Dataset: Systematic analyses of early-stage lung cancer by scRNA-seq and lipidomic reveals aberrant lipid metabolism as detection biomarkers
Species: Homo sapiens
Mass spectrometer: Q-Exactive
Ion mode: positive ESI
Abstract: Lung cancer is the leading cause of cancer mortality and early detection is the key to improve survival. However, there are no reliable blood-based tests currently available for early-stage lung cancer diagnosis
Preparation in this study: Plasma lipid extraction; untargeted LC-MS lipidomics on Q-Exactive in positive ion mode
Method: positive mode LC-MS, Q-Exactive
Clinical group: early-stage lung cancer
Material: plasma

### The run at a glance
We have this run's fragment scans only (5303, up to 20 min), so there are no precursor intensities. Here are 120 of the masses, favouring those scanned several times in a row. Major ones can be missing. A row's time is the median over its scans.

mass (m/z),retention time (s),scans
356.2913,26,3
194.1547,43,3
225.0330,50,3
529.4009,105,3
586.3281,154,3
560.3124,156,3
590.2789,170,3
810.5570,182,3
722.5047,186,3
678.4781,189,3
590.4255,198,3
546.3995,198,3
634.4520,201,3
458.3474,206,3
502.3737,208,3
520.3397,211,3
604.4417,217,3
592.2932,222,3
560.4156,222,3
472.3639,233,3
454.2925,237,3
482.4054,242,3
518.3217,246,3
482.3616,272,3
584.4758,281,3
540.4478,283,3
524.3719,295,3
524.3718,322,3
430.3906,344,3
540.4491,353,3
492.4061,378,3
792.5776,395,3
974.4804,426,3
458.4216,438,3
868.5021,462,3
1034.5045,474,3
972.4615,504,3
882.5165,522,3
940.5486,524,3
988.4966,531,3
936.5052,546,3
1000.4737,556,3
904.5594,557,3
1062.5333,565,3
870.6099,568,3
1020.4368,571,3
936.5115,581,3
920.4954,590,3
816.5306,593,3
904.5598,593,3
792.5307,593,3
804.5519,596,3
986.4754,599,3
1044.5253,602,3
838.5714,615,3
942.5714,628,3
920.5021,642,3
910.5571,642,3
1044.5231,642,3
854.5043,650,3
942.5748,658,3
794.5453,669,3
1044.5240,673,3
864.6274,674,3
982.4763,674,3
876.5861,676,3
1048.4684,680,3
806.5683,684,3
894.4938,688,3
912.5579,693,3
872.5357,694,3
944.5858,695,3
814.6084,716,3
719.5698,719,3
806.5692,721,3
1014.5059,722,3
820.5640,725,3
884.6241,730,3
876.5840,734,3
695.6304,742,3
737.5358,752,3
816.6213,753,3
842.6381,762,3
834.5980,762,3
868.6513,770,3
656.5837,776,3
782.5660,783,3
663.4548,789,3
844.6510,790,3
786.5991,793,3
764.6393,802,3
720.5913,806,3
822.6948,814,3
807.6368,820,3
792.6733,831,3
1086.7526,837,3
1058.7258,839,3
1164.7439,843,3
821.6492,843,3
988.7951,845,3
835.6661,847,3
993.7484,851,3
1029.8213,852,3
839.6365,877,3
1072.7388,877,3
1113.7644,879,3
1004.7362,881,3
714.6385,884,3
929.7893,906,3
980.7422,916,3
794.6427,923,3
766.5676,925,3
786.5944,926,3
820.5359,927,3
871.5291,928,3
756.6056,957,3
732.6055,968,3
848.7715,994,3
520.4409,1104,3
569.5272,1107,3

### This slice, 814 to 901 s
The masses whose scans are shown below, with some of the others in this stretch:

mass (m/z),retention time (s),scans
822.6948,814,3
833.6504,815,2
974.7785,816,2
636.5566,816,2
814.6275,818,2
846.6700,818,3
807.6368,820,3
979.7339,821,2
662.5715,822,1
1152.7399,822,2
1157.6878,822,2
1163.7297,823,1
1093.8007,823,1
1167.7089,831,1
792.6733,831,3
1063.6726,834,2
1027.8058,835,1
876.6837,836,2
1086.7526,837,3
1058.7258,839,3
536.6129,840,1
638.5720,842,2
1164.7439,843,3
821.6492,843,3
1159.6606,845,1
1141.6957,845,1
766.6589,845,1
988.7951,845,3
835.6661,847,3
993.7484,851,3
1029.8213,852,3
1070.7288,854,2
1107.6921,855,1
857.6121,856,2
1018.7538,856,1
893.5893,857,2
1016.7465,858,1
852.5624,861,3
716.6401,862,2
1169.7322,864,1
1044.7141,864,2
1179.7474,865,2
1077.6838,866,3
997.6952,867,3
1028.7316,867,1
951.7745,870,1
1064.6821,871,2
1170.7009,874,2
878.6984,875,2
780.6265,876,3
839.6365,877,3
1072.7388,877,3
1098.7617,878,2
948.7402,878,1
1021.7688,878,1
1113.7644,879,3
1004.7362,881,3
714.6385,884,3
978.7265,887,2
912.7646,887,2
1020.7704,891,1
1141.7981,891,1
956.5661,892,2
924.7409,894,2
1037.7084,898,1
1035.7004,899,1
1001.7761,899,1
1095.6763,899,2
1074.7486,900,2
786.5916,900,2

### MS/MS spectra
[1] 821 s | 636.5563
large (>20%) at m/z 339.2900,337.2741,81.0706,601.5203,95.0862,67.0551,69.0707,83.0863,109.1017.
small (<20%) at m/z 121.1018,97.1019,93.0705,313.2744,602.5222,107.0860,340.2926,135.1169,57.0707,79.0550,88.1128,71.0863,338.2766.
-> Composition C39H74NO5+; not identified further.
Assigned peaks:
- m/z 601.5203 C39H69O4+ (H2O + NH3 lost)
- m/z 339.2900 C21H39O3+
- m/z 337.2741 C21H37O3+
- m/z 313.2744 C19H37O3+
- m/z 135.1169 C10H15+
- m/z 121.1018 C9H13+
- m/z 109.1017 C8H13+
- m/z 107.0860 C8H11+
- m/z 97.1019 C7H13+
- m/z 95.0862 C7H11+
- m/z 93.0705 C7H9+
- m/z 83.0863 C6H11+
- m/z 81.0706 C6H9+
- m/z 79.0550 C6H7+
- m/z 71.0863 C5H11+
- m/z 69.0707 C5H9+
- m/z 67.0551 C5H7+
- m/z 57.0707 C4H9+

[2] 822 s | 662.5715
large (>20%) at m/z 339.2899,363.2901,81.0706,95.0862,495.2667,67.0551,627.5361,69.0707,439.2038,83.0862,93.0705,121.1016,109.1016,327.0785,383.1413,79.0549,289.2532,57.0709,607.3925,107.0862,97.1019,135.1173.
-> Lipid: DG 18:1_20:3 (C41H72O5, [M+NH4]+).
Assigned peaks:
- m/z 627.5361 C41H71O4+ (H2O + NH3 lost)
- m/z 363.2901 C23H39O3+
- m/z 339.2899 C21H39O3+
- m/z 289.2532 C20H33O+
- m/z 135.1173 C10H15+
- m/z 121.1016 C9H13+
- m/z 109.1016 C8H13+
- m/z 107.0862 C8H11+
- m/z 97.1019 C7H13+
- m/z 95.0862 C7H11+
- m/z 93.0705 C7H9+
- m/z 83.0862 C6H11+
- m/z 81.0706 C6H9+
- m/z 79.0549 C6H7+
- m/z 69.0707 C5H9+
- m/z 67.0551 C5H7+
- m/z 57.0709 C4H9+

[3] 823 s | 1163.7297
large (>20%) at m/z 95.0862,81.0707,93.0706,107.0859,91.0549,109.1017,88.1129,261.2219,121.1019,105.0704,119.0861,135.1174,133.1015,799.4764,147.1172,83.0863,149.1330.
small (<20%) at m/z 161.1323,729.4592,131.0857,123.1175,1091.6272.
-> Low-mass fragments fit 149.1330 C11H17+, 147.1172 C11H15+, 135.1174 C10H15+, 133.1015 C10H13+, 123.1175 C9H15+, 121.1019 C9H13+, 119.0861 C9H11+, 109.1017 C8H13+, 107.0859 C8H11+, 105.0704 C8H9+, 95.0862 C7H11+, 93.0706 C7H9+, 91.0549 C7H7+, 88.1129 C5H14N+, 83.0863 C6H11+, 81.0707 C6H9+.

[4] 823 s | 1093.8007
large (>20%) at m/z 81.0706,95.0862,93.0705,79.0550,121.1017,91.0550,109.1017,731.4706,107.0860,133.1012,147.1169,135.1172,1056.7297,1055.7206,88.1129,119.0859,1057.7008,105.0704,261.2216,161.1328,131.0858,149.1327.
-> Low-mass fragments fit 135.1172 C10H15+, 131.0858 C10H11+, 121.1017 C9H13+, 119.0859 C9H11+, 109.1017 C8H13+, 107.0860 C8H11+, 105.0704 C8H9+, 95.0862 C7H11+, 93.0705 C7H9+, 91.0550 C7H7+, 88.1129 C5H14N+, 81.0706 C6H9+, 79.0550 C6H7+.

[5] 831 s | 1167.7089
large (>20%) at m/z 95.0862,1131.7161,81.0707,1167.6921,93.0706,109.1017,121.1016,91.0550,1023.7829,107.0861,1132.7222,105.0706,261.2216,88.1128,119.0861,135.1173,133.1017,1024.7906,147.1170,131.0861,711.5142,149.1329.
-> Low-mass fragments fit 149.1329 C11H17+, 135.1173 C10H15+, 133.1017 C10H13+, 131.0861 C10H11+, 121.1016 C9H13+, 119.0861 C9H11+, 109.1017 C8H13+, 107.0861 C8H11+, 105.0706 C8H9+, 95.0862 C7H11+, 93.0706 C7H9+, 91.0550 C7H7+, 88.1128 C5H14N+, 81.0707 C6H9+.

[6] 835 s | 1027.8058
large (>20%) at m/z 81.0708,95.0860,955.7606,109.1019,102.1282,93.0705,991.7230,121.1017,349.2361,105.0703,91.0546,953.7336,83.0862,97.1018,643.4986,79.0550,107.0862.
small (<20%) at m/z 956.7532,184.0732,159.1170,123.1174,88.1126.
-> Low-mass fragments fit 123.1174 C9H15+, 121.1017 C9H13+, 109.1019 C8H13+, 107.0862 C8H11+, 105.0703 C8H9+, 102.1282 C6H16N+, 97.1018 C7H13+, 95.0860 C7H11+, 93.0705 C7H9+, 91.0546 C7H7+, 88.1126 C5H14N+, 83.0862 C6H11+, 81.0708 C6H9+, 79.0550 C6H7+.

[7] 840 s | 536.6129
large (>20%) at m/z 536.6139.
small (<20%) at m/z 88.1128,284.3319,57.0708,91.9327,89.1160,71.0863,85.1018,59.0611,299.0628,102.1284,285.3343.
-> Composition C37H78N+; not identified further. Class: Organonitrogen compounds.
Assigned peaks:
- m/z 536.6139 C37H78N+ precursor
- m/z 284.3319 C19H42N+
- m/z 102.1284 C6H16N+
- m/z 88.1128 C5H14N+
- m/z 85.1018 C6H13+
- m/z 71.0863 C5H11+
- m/z 57.0708 C4H9+

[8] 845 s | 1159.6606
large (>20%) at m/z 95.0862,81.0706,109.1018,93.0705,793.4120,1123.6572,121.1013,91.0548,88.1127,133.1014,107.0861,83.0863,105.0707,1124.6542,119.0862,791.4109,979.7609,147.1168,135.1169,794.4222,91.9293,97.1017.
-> Low-mass fragments fit 133.1014 C10H13+, 121.1013 C9H13+, 119.0862 C9H11+, 109.1018 C8H13+, 107.0861 C8H11+, 105.0707 C8H9+, 97.1017 C7H13+, 95.0862 C7H11+, 93.0705 C7H9+, 91.0548 C7H7+, 88.1127 C5H14N+, 83.0863 C6H11+, 81.0706 C6H9+.

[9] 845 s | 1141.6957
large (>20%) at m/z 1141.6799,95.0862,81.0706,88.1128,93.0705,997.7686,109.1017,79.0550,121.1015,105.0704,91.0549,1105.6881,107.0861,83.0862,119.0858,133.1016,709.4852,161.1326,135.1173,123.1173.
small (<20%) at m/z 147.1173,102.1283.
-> Low-mass fragments fit 147.1173 C11H15+, 135.1173 C10H15+, 133.1016 C10H13+, 123.1173 C9H15+, 121.1015 C9H13+, 119.0858 C9H11+, 109.1017 C8H13+, 107.0861 C8H11+, 105.0704 C8H9+, 102.1283 C6H16N+, 95.0862 C7H11+, 93.0705 C7H9+, 91.0549 C7H7+, 88.1128 C5H14N+, 83.0862 C6H11+, 81.0706 C6H9+, 79.0550 C6H7+.

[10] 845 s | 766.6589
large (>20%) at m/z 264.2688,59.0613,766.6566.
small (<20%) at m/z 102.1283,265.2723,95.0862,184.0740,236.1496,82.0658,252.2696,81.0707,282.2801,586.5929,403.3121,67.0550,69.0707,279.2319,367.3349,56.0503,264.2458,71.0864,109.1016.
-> Lipid: DGTS 36:1 (C46H87NO7, [M+H]+).
Assigned peaks:
- m/z 766.6566 C46H88NO7+ precursor
- m/z 586.5929 C40H76NO+
- m/z 282.2801 C18H36NO+
- m/z 279.2319 C18H31O2+
- m/z 264.2688 C18H34N+
- m/z 252.2696 C17H34N+
- m/z 236.1496 C10H22NO5+
- m/z 102.1283 C6H16N+
- m/z 95.0862 C7H11+
- m/z 82.0658 C5H8N+
- m/z 81.0707 C6H9+
- m/z 69.0707 C5H9+
- m/z 67.0550 C5H7+

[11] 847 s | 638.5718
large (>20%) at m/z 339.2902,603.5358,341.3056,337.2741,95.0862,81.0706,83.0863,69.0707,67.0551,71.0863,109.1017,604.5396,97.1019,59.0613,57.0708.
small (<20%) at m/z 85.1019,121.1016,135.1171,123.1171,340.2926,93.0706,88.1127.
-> Composition C39H76NO5+; not identified further.
Assigned peaks:
- m/z 603.5358 C39H71O4+ (H2O + NH3 lost)
- m/z 341.3056 C21H41O3+
- m/z 339.2902 C21H39O3+
- m/z 337.2741 C21H37O3+
- m/z 135.1171 C10H15+
- m/z 123.1171 C9H15+
- m/z 121.1016 C9H13+
- m/z 109.1017 C8H13+
- m/z 97.1019 C7H13+
- m/z 95.0862 C7H11+
- m/z 93.0706 C7H9+
- m/z 85.1019 C6H13+
- m/z 83.0863 C6H11+
- m/z 81.0706 C6H9+
- m/z 71.0863 C5H11+
- m/z 69.0707 C5H9+
- m/z 67.0551 C5H7+
- m/z 57.0708 C4H9+

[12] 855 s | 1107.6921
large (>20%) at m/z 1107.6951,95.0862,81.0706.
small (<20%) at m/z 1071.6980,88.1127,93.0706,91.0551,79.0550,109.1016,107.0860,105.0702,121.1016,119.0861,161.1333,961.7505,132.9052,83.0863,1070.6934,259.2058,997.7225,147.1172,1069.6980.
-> Low-mass fragments fit 161.1333 C12H17+, 147.1172 C11H15+, 121.1016 C9H13+, 119.0861 C9H11+, 109.1016 C8H13+, 107.0860 C8H11+, 105.0702 C8H9+, 95.0862 C7H11+, 93.0706 C7H9+, 91.0551 C7H7+, 88.1127 C5H14N+, 83.0863 C6H11+, 81.0706 C6H9+, 79.0550 C6H7+.

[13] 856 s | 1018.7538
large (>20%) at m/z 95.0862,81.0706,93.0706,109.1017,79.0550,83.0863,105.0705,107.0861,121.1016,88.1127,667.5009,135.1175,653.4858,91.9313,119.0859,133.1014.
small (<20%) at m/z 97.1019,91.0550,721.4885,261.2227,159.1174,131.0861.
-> Low-mass fragments fit 159.1174 C12H15+, 135.1175 C10H15+, 133.1014 C10H13+, 131.0861 C10H11+, 121.1016 C9H13+, 119.0859 C9H11+, 109.1017 C8H13+, 107.0861 C8H11+, 105.0705 C8H9+, 97.1019 C7H13+, 95.0862 C7H11+, 93.0706 C7H9+, 91.0550 C7H7+, 88.1127 C5H14N+, 83.0863 C6H11+, 81.0706 C6H9+, 79.0550 C6H7+.

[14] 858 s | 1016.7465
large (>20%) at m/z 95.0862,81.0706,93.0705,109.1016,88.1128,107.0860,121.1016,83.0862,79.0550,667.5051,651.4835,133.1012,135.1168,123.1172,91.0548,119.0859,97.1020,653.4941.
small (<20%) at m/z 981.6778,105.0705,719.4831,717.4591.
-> Low-mass fragments fit 123.1172 C9H15+, 121.1016 C9H13+, 119.0859 C9H11+, 109.1016 C8H13+, 107.0860 C8H11+, 105.0705 C8H9+, 97.1020 C7H13+, 95.0862 C7H11+, 93.0705 C7H9+, 91.0548 C7H7+, 88.1128 C5H14N+, 83.0862 C6H11+, 81.0706 C6H9+, 79.0550 C6H7+.

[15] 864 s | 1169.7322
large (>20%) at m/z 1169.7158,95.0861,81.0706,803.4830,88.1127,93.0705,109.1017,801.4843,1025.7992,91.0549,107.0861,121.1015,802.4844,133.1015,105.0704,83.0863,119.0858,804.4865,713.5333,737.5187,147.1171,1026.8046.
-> Low-mass fragments fit 133.1015 C10H13+, 121.1015 C9H13+, 119.0858 C9H11+, 109.1017 C8H13+, 107.0861 C8H11+, 105.0704 C8H9+, 95.0861 C7H11+, 93.0705 C7H9+, 91.0549 C7H7+, 88.1127 C5H14N+, 83.0863 C6H11+, 81.0706 C6H9+.

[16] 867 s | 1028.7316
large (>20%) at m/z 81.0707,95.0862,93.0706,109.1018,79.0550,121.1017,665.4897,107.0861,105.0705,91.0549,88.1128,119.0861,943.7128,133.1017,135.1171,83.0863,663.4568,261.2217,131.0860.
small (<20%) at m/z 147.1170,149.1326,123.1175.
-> Low-mass fragments fit 135.1171 C10H15+, 133.1017 C10H13+, 131.0860 C10H11+, 123.1175 C9H15+, 121.1017 C9H13+, 119.0861 C9H11+, 109.1018 C8H13+, 107.0861 C8H11+, 105.0705 C8H9+, 95.0862 C7H11+, 93.0706 C7H9+, 91.0549 C7H7+, 88.1128 C5H14N+, 83.0863 C6H11+, 81.0707 C6H9+, 79.0550 C6H7+.

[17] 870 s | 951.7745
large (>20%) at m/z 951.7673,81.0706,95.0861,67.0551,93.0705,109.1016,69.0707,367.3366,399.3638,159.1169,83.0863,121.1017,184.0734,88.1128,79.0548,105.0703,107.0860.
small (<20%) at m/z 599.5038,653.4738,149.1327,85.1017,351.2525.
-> Low-mass fragments fit 121.1017 C9H13+, 109.1016 C8H13+, 107.0860 C8H11+, 105.0703 C8H9+, 95.0861 C7H11+, 93.0705 C7H9+, 88.1128 C5H14N+, 85.1017 C6H13+, 83.0863 C6H11+, 81.0706 C6H9+, 79.0548 C6H7+, 69.0707 C5H9+, 67.0551 C5H7+.

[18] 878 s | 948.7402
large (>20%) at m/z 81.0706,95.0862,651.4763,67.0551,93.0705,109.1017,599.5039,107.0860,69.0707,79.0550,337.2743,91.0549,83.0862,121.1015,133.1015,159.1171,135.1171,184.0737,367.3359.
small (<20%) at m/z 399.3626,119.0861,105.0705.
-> Low-mass fragments fit 135.1171 C10H15+, 133.1015 C10H13+, 121.1015 C9H13+, 119.0861 C9H11+, 109.1017 C8H13+, 107.0860 C8H11+, 105.0705 C8H9+, 95.0862 C7H11+, 93.0705 C7H9+, 91.0549 C7H7+, 83.0862 C6H11+, 81.0706 C6H9+, 79.0550 C6H7+, 69.0707 C5H9+, 67.0551 C5H7+.

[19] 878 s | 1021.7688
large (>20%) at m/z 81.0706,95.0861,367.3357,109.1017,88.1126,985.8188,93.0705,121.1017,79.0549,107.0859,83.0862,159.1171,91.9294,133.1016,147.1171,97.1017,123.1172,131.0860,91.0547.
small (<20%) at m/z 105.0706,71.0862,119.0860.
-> Low-mass fragments fit 133.1016 C10H13+, 131.0860 C10H11+, 123.1172 C9H15+, 121.1017 C9H13+, 119.0860 C9H11+, 109.1017 C8H13+, 107.0859 C8H11+, 105.0706 C8H9+, 97.1017 C7H13+, 95.0861 C7H11+, 93.0705 C7H9+, 91.0547 C7H7+, 88.1126 C5H14N+, 83.0862 C6H11+, 81.0706 C6H9+, 79.0549 C6H7+, 71.0862 C5H11+.

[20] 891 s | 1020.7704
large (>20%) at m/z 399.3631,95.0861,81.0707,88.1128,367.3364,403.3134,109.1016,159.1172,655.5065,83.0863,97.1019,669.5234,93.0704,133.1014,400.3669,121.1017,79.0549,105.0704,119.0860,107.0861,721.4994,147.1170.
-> Low-mass fragments fit 159.1172 C12H15+, 133.1014 C10H13+, 121.1017 C9H13+, 119.0860 C9H11+, 109.1016 C8H13+, 107.0861 C8H11+, 105.0704 C8H9+, 97.1019 C7H13+, 95.0861 C7H11+, 93.0704 C7H9+, 88.1128 C5H14N+, 83.0863 C6H11+, 81.0707 C6H9+, 79.0549 C6H7+.

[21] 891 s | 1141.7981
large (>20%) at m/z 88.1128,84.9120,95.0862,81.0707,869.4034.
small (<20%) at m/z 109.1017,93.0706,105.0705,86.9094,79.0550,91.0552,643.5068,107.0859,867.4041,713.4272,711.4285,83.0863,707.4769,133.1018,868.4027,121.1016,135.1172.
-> Low-mass fragments fit 135.1172 C10H15+, 133.1018 C10H13+, 121.1016 C9H13+, 109.1017 C8H13+, 107.0859 C8H11+, 105.0705 C8H9+, 95.0862 C7H11+, 93.0706 C7H9+, 91.0552 C7H7+, 88.1128 C5H14N+, 83.0863 C6H11+, 81.0707 C6H9+, 79.0550 C6H7+.

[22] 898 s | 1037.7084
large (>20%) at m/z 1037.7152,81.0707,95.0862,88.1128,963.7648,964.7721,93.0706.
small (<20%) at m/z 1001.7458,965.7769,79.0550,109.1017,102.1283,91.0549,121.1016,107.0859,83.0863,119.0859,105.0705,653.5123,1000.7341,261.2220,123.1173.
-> Low-mass fragments fit 123.1173 C9H15+, 121.1016 C9H13+, 119.0859 C9H11+, 109.1017 C8H13+, 107.0859 C8H11+, 105.0705 C8H9+, 102.1283 C6H16N+, 95.0862 C7H11+, 93.0706 C7H9+, 91.0549 C7H7+, 88.1128 C5H14N+, 83.0863 C6H11+, 81.0707 C6H9+, 79.0550 C6H7+.

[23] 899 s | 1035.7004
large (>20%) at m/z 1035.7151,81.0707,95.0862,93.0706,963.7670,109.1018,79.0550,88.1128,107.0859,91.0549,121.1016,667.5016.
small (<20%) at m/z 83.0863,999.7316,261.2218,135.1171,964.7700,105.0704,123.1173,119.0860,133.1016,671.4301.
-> Losses from the precursor: HCl to 999.7316. Low-mass fragments fit 135.1171 C10H15+, 133.1016 C10H13+, 123.1173 C9H15+, 121.1016 C9H13+, 119.0860 C9H11+, 109.1018 C8H13+, 107.0859 C8H11+, 105.0704 C8H9+, 95.0862 C7H11+, 93.0706 C7H9+, 91.0549 C7H7+, 88.1128 C5H14N+, 83.0863 C6H11+, 81.0707 C6H9+, 79.0550 C6H7+.

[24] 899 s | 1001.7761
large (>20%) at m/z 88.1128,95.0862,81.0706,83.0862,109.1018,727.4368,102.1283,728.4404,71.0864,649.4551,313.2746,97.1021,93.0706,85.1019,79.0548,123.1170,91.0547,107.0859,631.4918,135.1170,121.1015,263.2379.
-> Low-mass fragments fit 123.1170 C9H15+, 121.1015 C9H13+, 109.1018 C8H13+, 107.0859 C8H11+, 102.1283 C6H16N+, 97.1021 C7H13+, 95.0862 C7H11+, 93.0706 C7H9+, 91.0547 C7H7+, 88.1128 C5H14N+, 85.1019 C6H13+, 83.0862 C6H11+, 81.0706 C6H9+, 79.0548 C6H7+, 71.0864 C5H11+.

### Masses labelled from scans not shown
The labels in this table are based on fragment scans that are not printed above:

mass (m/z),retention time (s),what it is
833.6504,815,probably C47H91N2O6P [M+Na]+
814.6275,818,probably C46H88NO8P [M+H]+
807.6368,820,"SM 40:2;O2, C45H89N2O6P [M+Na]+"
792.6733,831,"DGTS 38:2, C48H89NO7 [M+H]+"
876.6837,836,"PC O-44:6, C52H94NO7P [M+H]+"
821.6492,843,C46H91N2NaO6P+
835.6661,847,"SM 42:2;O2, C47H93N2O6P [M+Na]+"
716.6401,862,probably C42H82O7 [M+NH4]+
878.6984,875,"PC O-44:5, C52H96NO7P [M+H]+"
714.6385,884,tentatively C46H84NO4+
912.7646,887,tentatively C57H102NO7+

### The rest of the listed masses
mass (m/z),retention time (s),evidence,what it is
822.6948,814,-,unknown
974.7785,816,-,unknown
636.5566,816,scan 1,C39H74NO5+
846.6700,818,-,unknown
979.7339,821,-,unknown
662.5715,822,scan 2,"DG 18:1_20:3, C41H72O5 [M+NH4]+"
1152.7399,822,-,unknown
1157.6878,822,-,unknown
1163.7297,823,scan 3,unknown
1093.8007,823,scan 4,unknown
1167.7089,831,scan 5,unknown
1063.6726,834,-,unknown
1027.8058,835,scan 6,unknown
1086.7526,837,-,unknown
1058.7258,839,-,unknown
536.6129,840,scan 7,C37H78N+
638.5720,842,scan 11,C39H76NO5+
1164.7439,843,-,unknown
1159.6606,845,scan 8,unknown
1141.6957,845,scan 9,unknown
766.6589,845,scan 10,"DGTS 36:1, C46H87NO7 [M+H]+"
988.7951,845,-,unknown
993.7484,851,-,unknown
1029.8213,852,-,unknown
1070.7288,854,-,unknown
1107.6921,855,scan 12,unknown
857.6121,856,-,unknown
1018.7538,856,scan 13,unknown
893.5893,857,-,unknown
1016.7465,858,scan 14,unknown
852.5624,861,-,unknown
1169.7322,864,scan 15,unknown
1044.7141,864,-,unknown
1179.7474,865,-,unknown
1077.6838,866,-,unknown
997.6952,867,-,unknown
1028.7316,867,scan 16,unknown
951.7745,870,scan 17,unknown
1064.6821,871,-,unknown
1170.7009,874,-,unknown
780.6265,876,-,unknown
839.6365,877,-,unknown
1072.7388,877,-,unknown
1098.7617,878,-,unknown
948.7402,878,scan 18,unknown
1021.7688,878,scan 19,unknown
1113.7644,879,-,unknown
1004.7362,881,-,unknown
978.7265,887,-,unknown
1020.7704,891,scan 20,unknown
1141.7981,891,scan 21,unknown
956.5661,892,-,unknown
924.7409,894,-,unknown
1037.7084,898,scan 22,unknown
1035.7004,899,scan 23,unknown
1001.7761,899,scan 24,unknown
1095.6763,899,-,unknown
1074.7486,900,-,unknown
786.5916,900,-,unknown